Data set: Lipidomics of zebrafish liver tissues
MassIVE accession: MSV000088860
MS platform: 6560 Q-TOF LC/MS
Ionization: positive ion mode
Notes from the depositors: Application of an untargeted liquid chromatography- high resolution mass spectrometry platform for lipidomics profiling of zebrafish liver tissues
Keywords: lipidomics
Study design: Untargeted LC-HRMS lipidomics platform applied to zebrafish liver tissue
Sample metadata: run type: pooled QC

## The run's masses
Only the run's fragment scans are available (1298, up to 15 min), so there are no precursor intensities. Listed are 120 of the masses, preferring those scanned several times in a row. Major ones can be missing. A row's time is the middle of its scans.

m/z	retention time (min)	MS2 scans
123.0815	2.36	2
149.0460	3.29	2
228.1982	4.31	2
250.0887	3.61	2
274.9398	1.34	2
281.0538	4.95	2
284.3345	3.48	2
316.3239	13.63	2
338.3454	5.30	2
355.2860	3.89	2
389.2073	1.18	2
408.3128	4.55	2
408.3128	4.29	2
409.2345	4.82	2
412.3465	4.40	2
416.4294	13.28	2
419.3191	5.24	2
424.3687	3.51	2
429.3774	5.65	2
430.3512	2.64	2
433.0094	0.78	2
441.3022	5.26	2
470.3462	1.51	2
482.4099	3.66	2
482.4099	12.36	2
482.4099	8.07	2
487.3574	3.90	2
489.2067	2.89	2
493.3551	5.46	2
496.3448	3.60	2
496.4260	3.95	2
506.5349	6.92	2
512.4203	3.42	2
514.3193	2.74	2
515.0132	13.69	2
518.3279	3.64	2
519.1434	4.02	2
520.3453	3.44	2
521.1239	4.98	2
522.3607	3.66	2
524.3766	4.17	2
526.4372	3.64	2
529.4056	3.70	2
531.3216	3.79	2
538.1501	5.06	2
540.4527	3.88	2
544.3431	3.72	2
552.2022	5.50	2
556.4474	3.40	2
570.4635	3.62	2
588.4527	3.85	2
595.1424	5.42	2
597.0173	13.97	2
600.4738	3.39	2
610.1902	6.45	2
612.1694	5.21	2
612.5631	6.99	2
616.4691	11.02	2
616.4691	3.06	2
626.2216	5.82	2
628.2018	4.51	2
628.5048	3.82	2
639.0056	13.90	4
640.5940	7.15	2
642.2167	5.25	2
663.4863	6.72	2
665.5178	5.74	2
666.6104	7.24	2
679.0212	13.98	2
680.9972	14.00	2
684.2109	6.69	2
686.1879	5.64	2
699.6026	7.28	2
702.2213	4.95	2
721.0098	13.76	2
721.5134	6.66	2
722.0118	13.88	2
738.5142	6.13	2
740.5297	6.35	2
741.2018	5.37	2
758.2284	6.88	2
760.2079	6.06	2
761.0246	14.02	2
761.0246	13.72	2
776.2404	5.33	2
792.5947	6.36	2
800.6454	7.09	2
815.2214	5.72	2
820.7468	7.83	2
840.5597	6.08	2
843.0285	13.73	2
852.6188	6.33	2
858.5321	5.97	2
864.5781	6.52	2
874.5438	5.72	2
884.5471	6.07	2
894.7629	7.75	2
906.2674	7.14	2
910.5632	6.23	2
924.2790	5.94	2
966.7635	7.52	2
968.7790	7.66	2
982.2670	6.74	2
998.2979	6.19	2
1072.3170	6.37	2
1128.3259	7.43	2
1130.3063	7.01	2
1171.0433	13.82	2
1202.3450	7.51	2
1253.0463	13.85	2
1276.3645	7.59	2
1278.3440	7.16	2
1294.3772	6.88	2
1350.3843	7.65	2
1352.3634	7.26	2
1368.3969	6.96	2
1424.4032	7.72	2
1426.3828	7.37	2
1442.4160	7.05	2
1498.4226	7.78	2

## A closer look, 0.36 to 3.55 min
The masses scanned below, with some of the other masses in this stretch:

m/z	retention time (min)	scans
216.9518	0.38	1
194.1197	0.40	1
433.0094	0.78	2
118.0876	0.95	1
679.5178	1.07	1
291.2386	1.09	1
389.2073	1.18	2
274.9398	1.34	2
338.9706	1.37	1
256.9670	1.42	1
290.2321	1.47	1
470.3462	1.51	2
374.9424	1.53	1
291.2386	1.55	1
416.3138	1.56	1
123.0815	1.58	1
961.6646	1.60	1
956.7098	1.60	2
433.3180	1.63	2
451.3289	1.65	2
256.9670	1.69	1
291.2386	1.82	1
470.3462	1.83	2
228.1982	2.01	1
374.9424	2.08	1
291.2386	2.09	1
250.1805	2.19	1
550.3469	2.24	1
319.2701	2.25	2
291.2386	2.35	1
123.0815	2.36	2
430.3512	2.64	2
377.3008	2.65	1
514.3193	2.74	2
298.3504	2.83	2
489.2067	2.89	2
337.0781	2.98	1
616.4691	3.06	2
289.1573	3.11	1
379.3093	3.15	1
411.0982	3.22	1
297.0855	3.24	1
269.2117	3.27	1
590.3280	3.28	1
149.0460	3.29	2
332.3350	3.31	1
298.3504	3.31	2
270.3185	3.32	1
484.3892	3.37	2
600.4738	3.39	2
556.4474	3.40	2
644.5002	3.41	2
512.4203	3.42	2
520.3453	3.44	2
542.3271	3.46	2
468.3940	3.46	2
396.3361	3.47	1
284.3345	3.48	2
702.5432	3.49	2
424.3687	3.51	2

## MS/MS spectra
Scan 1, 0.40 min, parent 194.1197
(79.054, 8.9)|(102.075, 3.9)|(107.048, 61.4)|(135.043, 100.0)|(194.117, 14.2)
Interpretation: Ion formula C11H16NO2+; adduct and structure open.
Peak assignments:
  79.054: C6H7+ (C5H9NO2 lost)
  107.048: C7H7O+ (C4H9NO lost)
  135.043: C8H7O2+ (C3H9N lost)
  194.117: C11H16NO2+ (precursor)

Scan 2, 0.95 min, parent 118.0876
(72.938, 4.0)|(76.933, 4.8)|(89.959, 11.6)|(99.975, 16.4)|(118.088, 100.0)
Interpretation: Tentative composition C5H12NO2+.

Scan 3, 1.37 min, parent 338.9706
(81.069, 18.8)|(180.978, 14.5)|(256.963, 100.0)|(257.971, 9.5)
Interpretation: Likely inorganic or metal-containing ion.

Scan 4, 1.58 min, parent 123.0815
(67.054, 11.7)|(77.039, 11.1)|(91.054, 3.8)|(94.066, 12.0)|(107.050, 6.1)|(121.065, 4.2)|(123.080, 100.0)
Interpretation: Ion C8H11O+, likely [M+H]+ of C8H10O; structure open.
Candidates for C8H10O [M+H]+, with the chance of each:
  6,7-dimethyl-2-oxabicyclo[3.2.0]hepta-1(5),3-diene, CC1c2ccoc2C1C (17%)
  2-Ethylphenol, CCc1ccccc1O (6%)
  6-ethylcyclohexa-2,4-dien-1-one, CCC1C=CC=CC1=O (3%)
  other (74%)
Peak assignments:
  67.054: C5H7+ (C3H4O lost)
  77.039: C6H5+ (C2H6O lost)
  91.054: C7H7+ (CH4O lost)
  107.050: C7H7O+ (CH4 lost)
  123.080: C8H11O+ (precursor)

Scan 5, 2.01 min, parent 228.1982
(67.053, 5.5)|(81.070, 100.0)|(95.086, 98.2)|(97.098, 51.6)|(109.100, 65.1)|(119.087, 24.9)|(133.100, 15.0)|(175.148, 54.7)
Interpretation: Ion formula C13H26NO2+; adduct and structure open.
Peak assignments:
  67.053: C5H7+ (C8H19NO2 lost)
  81.070: C6H9+ (C7H17NO2 lost)
  95.086: C7H11+ (C6H15NO2 lost)
  109.100: C8H13+ (C5H13NO2 lost)
  175.148: C13H19+ (2 H2O + NH3 lost)

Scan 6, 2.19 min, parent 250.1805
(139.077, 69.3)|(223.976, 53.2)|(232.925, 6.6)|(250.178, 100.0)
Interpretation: Tentative composition C13H25NNaO2+. Another ion of the same compound would help confirm this.

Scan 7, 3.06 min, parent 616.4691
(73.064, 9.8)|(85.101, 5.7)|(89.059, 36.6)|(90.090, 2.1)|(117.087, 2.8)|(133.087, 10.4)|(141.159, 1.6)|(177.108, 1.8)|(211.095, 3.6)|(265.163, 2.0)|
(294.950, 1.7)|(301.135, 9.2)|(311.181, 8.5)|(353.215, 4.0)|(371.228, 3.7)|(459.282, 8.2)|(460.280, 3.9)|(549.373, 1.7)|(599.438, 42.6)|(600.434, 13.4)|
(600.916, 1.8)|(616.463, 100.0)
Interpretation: Ion formula C30H66NO11+; adduct and structure open. Likely class: Organooxygen compounds.
Peak assignments:
  73.064: C4H9O+
  85.101: C6H13+
  89.059: C4H9O2+
  211.095: C11H15O4+
  265.163: C12H25O6+
  371.228: C16H35O9+
  459.282: C20H43O11+ (C10H23N lost)
  599.438: C30H63O11+ (NH3 lost)
  600.434: C29H62NO11+ (CH4 lost)
  616.463: C30H66NO11+ (precursor)

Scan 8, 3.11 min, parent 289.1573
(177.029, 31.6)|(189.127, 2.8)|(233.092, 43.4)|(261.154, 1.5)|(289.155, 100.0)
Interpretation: Ion C12H27NaO4P+, likely [M+Na]+ of C12H27O4P; structure open. Likely class: Organic phosphoric acids and derivatives.
Candidates for C12H27O4P [M+Na]+, with the chance of each:
  Triisobutyl phosphate, CC(C)COP(=O)(OCC(C)C)OCC(C)C (27%)
  Tributyl phosphate, CCCCOP(=O)(OCCCC)OCCCC (6%)
  other (67%)
Peak assignments:
  177.029: C4H11NaO4P+ (C8H16 lost)
  233.092: C8H19NaO4P+ (C4H8 lost)
  289.155: C12H27NaO4P+ (precursor)

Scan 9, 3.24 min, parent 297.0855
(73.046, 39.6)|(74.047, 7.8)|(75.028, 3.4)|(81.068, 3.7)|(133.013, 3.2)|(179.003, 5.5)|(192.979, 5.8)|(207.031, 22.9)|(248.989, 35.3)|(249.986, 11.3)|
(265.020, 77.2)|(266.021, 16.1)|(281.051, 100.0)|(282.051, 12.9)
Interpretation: Likely siloxane background ion.

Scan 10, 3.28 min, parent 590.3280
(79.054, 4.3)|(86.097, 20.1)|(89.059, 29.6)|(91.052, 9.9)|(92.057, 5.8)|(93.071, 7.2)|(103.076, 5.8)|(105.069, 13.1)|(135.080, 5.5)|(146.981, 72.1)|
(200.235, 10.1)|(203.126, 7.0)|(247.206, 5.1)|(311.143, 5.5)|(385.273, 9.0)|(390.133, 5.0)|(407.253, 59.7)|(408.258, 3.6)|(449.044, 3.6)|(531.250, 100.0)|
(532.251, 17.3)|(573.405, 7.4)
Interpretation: Tentatively the lipid LPC 22:6 (C30H50NO7P, [M+Na]+).
Peak assignments:
  79.054: C6H7+
  86.097: C5H12N+
  103.076: C5H11O2+
  105.069: C8H9+
  135.080: C9H11O+
  146.981: C2H5NaO4P+
  203.126: C10H19O4+
  247.206: C17H27O+
  311.143: C23H19O+
  531.250: C27H41NaO7P+ (C3H9N lost)

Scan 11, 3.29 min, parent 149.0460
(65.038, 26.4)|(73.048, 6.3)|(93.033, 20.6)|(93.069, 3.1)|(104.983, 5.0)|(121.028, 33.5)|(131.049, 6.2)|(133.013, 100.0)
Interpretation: Tentative composition C6H5N4O+. A better scan would help confirm this.
Peak assignments:
  121.028: C5H3N3O+•

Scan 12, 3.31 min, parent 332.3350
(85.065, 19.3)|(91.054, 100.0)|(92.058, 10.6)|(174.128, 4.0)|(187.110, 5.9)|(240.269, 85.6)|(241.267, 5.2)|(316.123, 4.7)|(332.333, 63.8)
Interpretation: [M]+ of C23H42N: Benzyl-dimethyl-tetradecylammonium, CCCCCCCCCCCCCC[N+](C)(C)Cc1ccccc1, or an isomer much like it. Likely class: Benzene and substituted derivatives.
Peak assignments:
  91.054: C7H7+
  240.269: C16H34N+ (C7H8 lost)
  332.333: C23H42N+ (precursor)

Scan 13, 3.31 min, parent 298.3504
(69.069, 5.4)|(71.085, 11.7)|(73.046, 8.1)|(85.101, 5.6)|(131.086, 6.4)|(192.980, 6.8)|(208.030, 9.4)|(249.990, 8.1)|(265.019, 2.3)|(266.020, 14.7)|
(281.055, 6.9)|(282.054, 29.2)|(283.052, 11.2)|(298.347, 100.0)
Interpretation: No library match. No formula scored well. Fragments with one fitting formula: 85.101 C6H13+, 71.085 C5H11+, 69.069 C5H9+.

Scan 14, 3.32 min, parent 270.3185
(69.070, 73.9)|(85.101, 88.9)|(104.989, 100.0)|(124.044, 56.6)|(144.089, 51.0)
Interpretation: Ion formula C18H40N+; adduct and structure open.

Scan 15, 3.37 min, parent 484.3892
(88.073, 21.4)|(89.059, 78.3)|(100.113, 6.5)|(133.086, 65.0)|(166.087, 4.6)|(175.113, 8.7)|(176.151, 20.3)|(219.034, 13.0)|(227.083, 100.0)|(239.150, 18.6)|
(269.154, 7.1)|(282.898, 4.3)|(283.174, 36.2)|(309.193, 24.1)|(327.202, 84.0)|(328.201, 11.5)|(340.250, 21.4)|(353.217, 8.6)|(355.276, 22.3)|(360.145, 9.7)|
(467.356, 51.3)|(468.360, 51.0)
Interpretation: Ion C24H54NO8+, likely [M+NH4]+ of C24H50O8; structure open. Likely class: Organooxygen compounds. A better scan would help confirm this.
Candidates for C24H50O8 [M+NH4]+, with the chance of each:
  CCCCCCCCCCOCCOCCOCCOCCOCCOCCOCCO (25%)
  CCCCCC(CCC)COCCOCCOCCOCCOCCOCCOCCO (4%)
  CCCCCCCCC(C)OCCOCCOCCOCCOCCOCCOCCO (in silico) (4%)
  other (67%)
Peak assignments:
  89.059: C4H9O2+
  133.086: C6H13O3+
  175.113: C12H15O+
  239.150: C10H23O6+
  283.174: C12H27O7+
  327.202: C14H31O8+ (C10H23N lost)
  467.356: C24H51O8+ (NH3 lost)

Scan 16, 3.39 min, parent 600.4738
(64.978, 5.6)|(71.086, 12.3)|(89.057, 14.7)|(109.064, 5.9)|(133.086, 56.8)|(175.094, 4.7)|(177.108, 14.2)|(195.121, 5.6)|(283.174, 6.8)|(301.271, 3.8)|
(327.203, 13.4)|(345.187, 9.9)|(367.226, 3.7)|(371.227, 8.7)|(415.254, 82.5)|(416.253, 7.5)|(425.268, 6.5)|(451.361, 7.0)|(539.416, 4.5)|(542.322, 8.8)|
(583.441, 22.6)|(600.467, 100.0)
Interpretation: [M+NH4]+ of C30H62O10: Polidocanol, CCCCCCCCCCCCOCCOCCOCCOCCOCCOCCOCCOCCOCCO, or an isomer much like it. Likely class: Organooxygen compounds.
Candidates for C30H62O10 [M+NH4]+, with the chance of each:
  Polidocanol, CCCCCCCCCCCCOCCOCCOCCOCCOCCOCCOCCOCCOCCO (48%)
  other (52%)
Peak assignments:
  71.086: C5H11+
  109.064: C7H9O+
  133.086: C6H13O3+
  195.121: C8H19O5+
  283.174: C12H27O7+
  371.227: C16H35O9+
  415.254: C18H39O10+ (C12H27N lost)
  451.361: C24H51O7+ (C6H15NO3 lost)
  539.416: C28H59O9+ (C2H7NO lost)
  583.441: C30H63O10+ (NH3 lost)
  600.467: C30H66NO10+ (precursor)

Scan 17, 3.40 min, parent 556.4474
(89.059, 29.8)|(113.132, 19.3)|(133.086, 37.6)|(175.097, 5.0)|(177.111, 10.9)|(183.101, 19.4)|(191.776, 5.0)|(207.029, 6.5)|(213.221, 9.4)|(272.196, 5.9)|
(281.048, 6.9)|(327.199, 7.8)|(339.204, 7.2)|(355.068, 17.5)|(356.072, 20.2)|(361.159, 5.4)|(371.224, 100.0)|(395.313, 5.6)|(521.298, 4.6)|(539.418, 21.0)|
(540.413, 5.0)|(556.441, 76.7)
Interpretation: Ion C28H62NO9+, likely [M+NH4]+ of C28H58O9; structure open. Likely class: Organooxygen compounds.
Candidates for C28H58O9 [M+NH4]+, with the chance of each:
  Octaethylene glycol monododecyl ether, CCCCCCCCCCCCOCCOCCOCCOCCOCCOCCOCCOCCO (46%)
  other (54%)
Peak assignments:
  89.059: C4H9O2+
  113.132: C8H17+
  133.086: C6H13O3+
  175.097: C8H15O4+
  177.111: C8H17O4+
  183.101: C10H15O3+
  213.221: C14H29O+
  539.418: C28H59O9+ (NH3 lost)
  540.413: C27H58NO9+ (CH4 lost)
  556.441: C28H62NO9+ (precursor)

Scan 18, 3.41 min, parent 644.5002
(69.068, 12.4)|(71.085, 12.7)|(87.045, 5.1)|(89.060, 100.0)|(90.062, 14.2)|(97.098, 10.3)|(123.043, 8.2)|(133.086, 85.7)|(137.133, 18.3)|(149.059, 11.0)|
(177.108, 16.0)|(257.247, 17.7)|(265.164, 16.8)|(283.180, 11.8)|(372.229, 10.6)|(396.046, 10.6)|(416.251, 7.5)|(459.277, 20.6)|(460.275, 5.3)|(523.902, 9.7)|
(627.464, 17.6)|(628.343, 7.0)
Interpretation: Ion C32H70NO11+, likely [M+NH4]+ of C32H66O11; structure open. Likely class: Organooxygen compounds.
Candidates for C32H66O11 [M+NH4]+, with the chance of each:
  CCCCCCCCCCCCOCCOCCOCCOCCOCCOCCOCCOCCOCCOCCO (42%)
  other (58%)
Peak assignments:
  71.085: C5H11+
  89.060: C4H9O2+
  133.086: C6H13O3+
  137.133: C10H17+
  149.059: C9H9O2+
  257.247: C16H33O2+
  265.164: C12H25O6+
  416.251: C17H38NO10+
  459.277: C20H43O11+ (C12H27N lost)
  460.275: C19H42NO11+ (C13H28 lost)
  627.464: C32H67O11+ (NH3 lost)

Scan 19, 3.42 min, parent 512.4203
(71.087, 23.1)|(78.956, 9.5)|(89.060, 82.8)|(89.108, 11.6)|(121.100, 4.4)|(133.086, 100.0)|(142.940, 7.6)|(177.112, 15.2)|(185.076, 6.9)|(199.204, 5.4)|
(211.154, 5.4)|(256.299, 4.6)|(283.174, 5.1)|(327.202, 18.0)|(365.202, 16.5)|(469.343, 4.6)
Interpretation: Tentatively Dodecylheptaglycol, CCCCCCCCCCCCOCCOCCOCCOCCOCCOCCOCCO or a related isomer (C26H54O8, [M+NH4]+). Likely class: Organooxygen compounds. A better scan would help confirm this.
Peak assignments:
  89.060: C4H9O2+
  133.086: C6H13O3+
  177.112: C8H17O4+
  256.299: C17H38N+
  283.174: C12H27O7+
  327.202: C14H31O8+ (C12H27N lost)

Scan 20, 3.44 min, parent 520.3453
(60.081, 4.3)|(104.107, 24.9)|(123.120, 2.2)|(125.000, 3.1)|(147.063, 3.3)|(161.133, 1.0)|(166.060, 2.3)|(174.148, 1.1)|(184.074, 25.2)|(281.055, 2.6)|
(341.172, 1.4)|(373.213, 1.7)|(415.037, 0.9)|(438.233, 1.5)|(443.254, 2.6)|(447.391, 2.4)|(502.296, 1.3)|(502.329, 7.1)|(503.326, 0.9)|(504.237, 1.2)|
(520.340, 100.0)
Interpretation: Lipid: LPC 18:2 (C26H50NO7P, [M+H]+).
Peak assignments:
  60.081: C3H10N+
  104.107: C5H14NO+
  125.000: C2H6O4P+
  161.133: C12H17+
  174.148: C9H20NO2+
  184.074: C5H15NO4P+
  341.172: C14H30O7P+ (C12H21N lost)
  373.213: C19H34O5P+ (C7H17NO2 lost)
  443.254: C23H40O6P+
  502.329: C26H49NO6P+ (H2O lost)
  520.340: C26H51NO7P+ (precursor)

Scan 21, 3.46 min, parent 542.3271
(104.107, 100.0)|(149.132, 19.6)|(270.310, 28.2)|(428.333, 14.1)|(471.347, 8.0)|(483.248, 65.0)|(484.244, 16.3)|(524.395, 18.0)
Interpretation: Appears at about the same time as scan 20, and together they fit one molecule, C26H50NO7P, as [M+H]+ there and [M+Na]+ here. Likely the lipid LPC 18:2 (C26H50NO7P, [M+Na]+). Another ion of the same compound would help confirm this.
Peak assignments:
  104.107: C5H14NO+
  149.132: C11H17+
  483.248: C23H41NaO7P+ (C3H9N lost)
  484.244: C22H40NNaO7P+ (C4H10 lost)

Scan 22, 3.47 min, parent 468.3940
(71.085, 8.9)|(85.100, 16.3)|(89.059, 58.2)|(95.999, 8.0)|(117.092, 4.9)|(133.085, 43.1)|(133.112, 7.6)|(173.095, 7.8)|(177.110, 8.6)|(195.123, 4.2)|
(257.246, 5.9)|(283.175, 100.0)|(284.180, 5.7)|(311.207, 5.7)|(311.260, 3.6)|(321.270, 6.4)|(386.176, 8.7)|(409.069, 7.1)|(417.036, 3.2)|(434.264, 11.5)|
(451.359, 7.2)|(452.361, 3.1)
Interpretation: Ion C24H54NO7+, likely [M+NH4]+ of C24H50O7; structure open. Likely class: Organooxygen compounds.
Candidates for C24H50O7 [M+NH4]+, with the chance of each:
  Hexaethylene glycol monododecyl ether, CCCCCCCCCCCCOCCOCCOCCOCCOCCOCCO (27%)
  CCCCCCCCCCC(C)OCCOCCOCCOCCOCCOCCO (in silico) (5%)
  other (68%)
Peak assignments:
  71.085: C5H11+
  85.100: C6H13+
  117.092: C6H13O2+
  173.095: C12H13O+
  195.123: C8H19O5+
  257.246: C16H33O2+
  283.175: C12H27O7+ (C12H27N lost)
  311.207: C14H31O7+ (C10H23N lost)

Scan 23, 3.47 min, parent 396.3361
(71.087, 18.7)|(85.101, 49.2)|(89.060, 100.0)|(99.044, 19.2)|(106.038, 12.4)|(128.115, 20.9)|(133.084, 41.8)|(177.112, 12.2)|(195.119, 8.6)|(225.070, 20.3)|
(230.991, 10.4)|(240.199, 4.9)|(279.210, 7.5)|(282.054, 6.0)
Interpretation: Ion C20H46NO6+, likely [M+NH4]+ of C20H42O6; structure open. Likely class: Organooxygen compounds. A better scan would help confirm this.
Candidates for C20H42O6 [M+NH4]+, with the chance of each:
  2-[2-[2-[2-(2-decoxyethoxy)ethoxy]ethoxy]ethoxy]ethanol, CCCCCCCCCCOCCOCCOCCOCCOCCO (50%)
  CCCCC(C)CCCCOCCOCCOCCOCCOCCO (6%)
  CCCCCC(CCC)COCCOCCOCCOCCOCCO (4%)
  other (40%)
Peak assignments:
  85.101: C6H13+
  89.060: C4H9O2+
  99.044: C5H7O2+
  177.112: C8H17O4+

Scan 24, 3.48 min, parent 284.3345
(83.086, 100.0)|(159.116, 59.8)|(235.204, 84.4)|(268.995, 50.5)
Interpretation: Tentative composition C19H42N+.

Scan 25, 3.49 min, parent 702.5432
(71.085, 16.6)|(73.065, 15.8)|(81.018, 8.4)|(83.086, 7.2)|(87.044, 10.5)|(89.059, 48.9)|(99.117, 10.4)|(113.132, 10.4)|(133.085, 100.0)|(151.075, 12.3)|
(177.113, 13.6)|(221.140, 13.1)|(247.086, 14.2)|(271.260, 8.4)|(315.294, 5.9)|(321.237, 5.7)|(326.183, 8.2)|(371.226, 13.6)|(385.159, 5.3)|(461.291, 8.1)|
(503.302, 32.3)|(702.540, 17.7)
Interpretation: Ion C35H76NO12+, likely [M+NH4]+ of C35H72O12; structure open.
Candidates for C35H72O12 [M+NH4]+, with the chance of each:
  CCCCCCCCCCCCCOCCOCCOCCOCCOCCOCCOCCOCCOCCOCCOCCO (27%)
  other (73%)
Peak assignments:
  71.085: C5H11+
  73.065: C4H9O+
  83.086: C6H11+
  87.044: C4H7O2+
  89.059: C4H9O2+
  99.117: C7H15+
  113.132: C8H17+
  133.085: C6H13O3+
  151.075: C9H11O2+
  177.113: C8H17O4+
  221.140: C13H19NO2+•
  371.226: C16H35O9+
  503.302: C22H47O12+ (C13H29N lost)
  702.540: C35H76NO12+ (precursor)

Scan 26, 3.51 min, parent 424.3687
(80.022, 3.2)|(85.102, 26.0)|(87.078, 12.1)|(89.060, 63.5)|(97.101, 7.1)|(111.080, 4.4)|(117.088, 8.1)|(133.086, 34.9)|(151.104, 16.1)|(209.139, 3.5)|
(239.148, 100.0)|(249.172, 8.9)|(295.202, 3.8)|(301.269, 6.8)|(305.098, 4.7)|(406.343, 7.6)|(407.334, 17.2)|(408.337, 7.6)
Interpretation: [M+NH4]+ of C22H46O6; probably Laureth-5, CCCCCCCCCCCCOCCOCCOCCOCCOCCO or a near isomer. Likely class: Organooxygen compounds.
Peak assignments:
  85.102: C6H13+
  97.101: C7H13+
  111.080: C7H11O+
  239.148: C10H23O6+ (C12H27N lost)
  407.334: C22H47O6+ (NH3 lost)

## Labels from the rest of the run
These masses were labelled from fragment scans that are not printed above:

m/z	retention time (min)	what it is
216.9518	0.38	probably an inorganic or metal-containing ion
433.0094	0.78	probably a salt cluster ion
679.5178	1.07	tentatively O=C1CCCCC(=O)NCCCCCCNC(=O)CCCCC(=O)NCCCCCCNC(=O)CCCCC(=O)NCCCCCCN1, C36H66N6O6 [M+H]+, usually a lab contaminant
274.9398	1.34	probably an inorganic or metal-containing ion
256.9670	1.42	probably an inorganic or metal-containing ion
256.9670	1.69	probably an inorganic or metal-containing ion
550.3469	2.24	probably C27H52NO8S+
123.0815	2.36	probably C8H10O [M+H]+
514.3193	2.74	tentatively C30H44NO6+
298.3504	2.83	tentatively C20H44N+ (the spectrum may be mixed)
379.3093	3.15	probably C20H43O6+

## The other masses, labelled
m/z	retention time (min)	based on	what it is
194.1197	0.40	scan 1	C11H16NO2+
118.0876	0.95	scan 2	tentatively C5H12NO2+
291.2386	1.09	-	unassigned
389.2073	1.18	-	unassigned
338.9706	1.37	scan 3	probably an inorganic or metal-containing ion
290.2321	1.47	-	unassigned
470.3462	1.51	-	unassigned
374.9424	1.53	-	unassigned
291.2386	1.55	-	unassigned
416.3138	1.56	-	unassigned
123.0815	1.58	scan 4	probably C8H10O [M+H]+
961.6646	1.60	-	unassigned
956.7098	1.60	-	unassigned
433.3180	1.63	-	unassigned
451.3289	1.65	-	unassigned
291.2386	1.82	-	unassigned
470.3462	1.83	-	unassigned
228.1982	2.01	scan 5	C13H26NO2+
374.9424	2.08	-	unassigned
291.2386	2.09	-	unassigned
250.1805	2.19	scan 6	tentatively C13H25NNaO2+
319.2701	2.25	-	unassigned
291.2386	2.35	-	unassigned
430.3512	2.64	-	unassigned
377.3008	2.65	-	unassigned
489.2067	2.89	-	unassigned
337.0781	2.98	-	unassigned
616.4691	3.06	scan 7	C30H66NO11+
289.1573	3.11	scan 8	probably C12H27O4P [M+Na]+
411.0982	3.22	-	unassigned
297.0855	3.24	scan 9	probably a siloxane background ion
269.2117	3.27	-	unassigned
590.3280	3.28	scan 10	tentatively LPC 22:6, C30H50NO7P [M+Na]+
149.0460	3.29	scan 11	tentatively C6H5N4O+
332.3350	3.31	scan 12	Benzyl-dimethyl-tetradecylammonium or an isomer, C23H42N [M]+, usually a lab contaminant
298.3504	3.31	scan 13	unassigned
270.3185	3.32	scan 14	probably C18H40N+
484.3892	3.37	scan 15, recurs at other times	probably C24H50O8 [M+NH4]+ (perhaps background, or a peak's tail)
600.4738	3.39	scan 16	Polidocanol or an isomer, C30H62O10 [M+NH4]+, usually a lab contaminant
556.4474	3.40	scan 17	probably C28H58O9 [M+NH4]+, in a PEG-type series, so probably a contaminant
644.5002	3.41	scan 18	probably C32H66O11 [M+NH4]+, in a PEG-type series, so probably a contaminant
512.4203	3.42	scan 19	tentatively Dodecylheptaglycol or an isomer, C26H54O8 [M+NH4]+, usually a lab contaminant
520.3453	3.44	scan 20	LPC 18:2, C26H50NO7P [M+H]+
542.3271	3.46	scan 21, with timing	probably [M+Na]+ of the molecule that gives 520.3453 (LPC 18:2)
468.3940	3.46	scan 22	probably C24H50O7 [M+NH4]+, in a PEG-type series, so probably a contaminant
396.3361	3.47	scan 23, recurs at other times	probably C20H42O6 [M+NH4]+ (perhaps background, or a peak's tail)
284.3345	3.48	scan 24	tentatively C19H42N+
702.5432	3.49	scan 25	probably C35H72O12 [M+NH4]+
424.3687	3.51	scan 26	likely Laureth-5 or an isomer, C22H46O6 [M+NH4]+, usually a lab contaminant

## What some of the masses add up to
- At 3.44 min, 2 masses probably come from one molecule, LPC 18:2 (C26H50NO7P): 520.3453 [M+H]+ and 542.3271 [M+Na]+.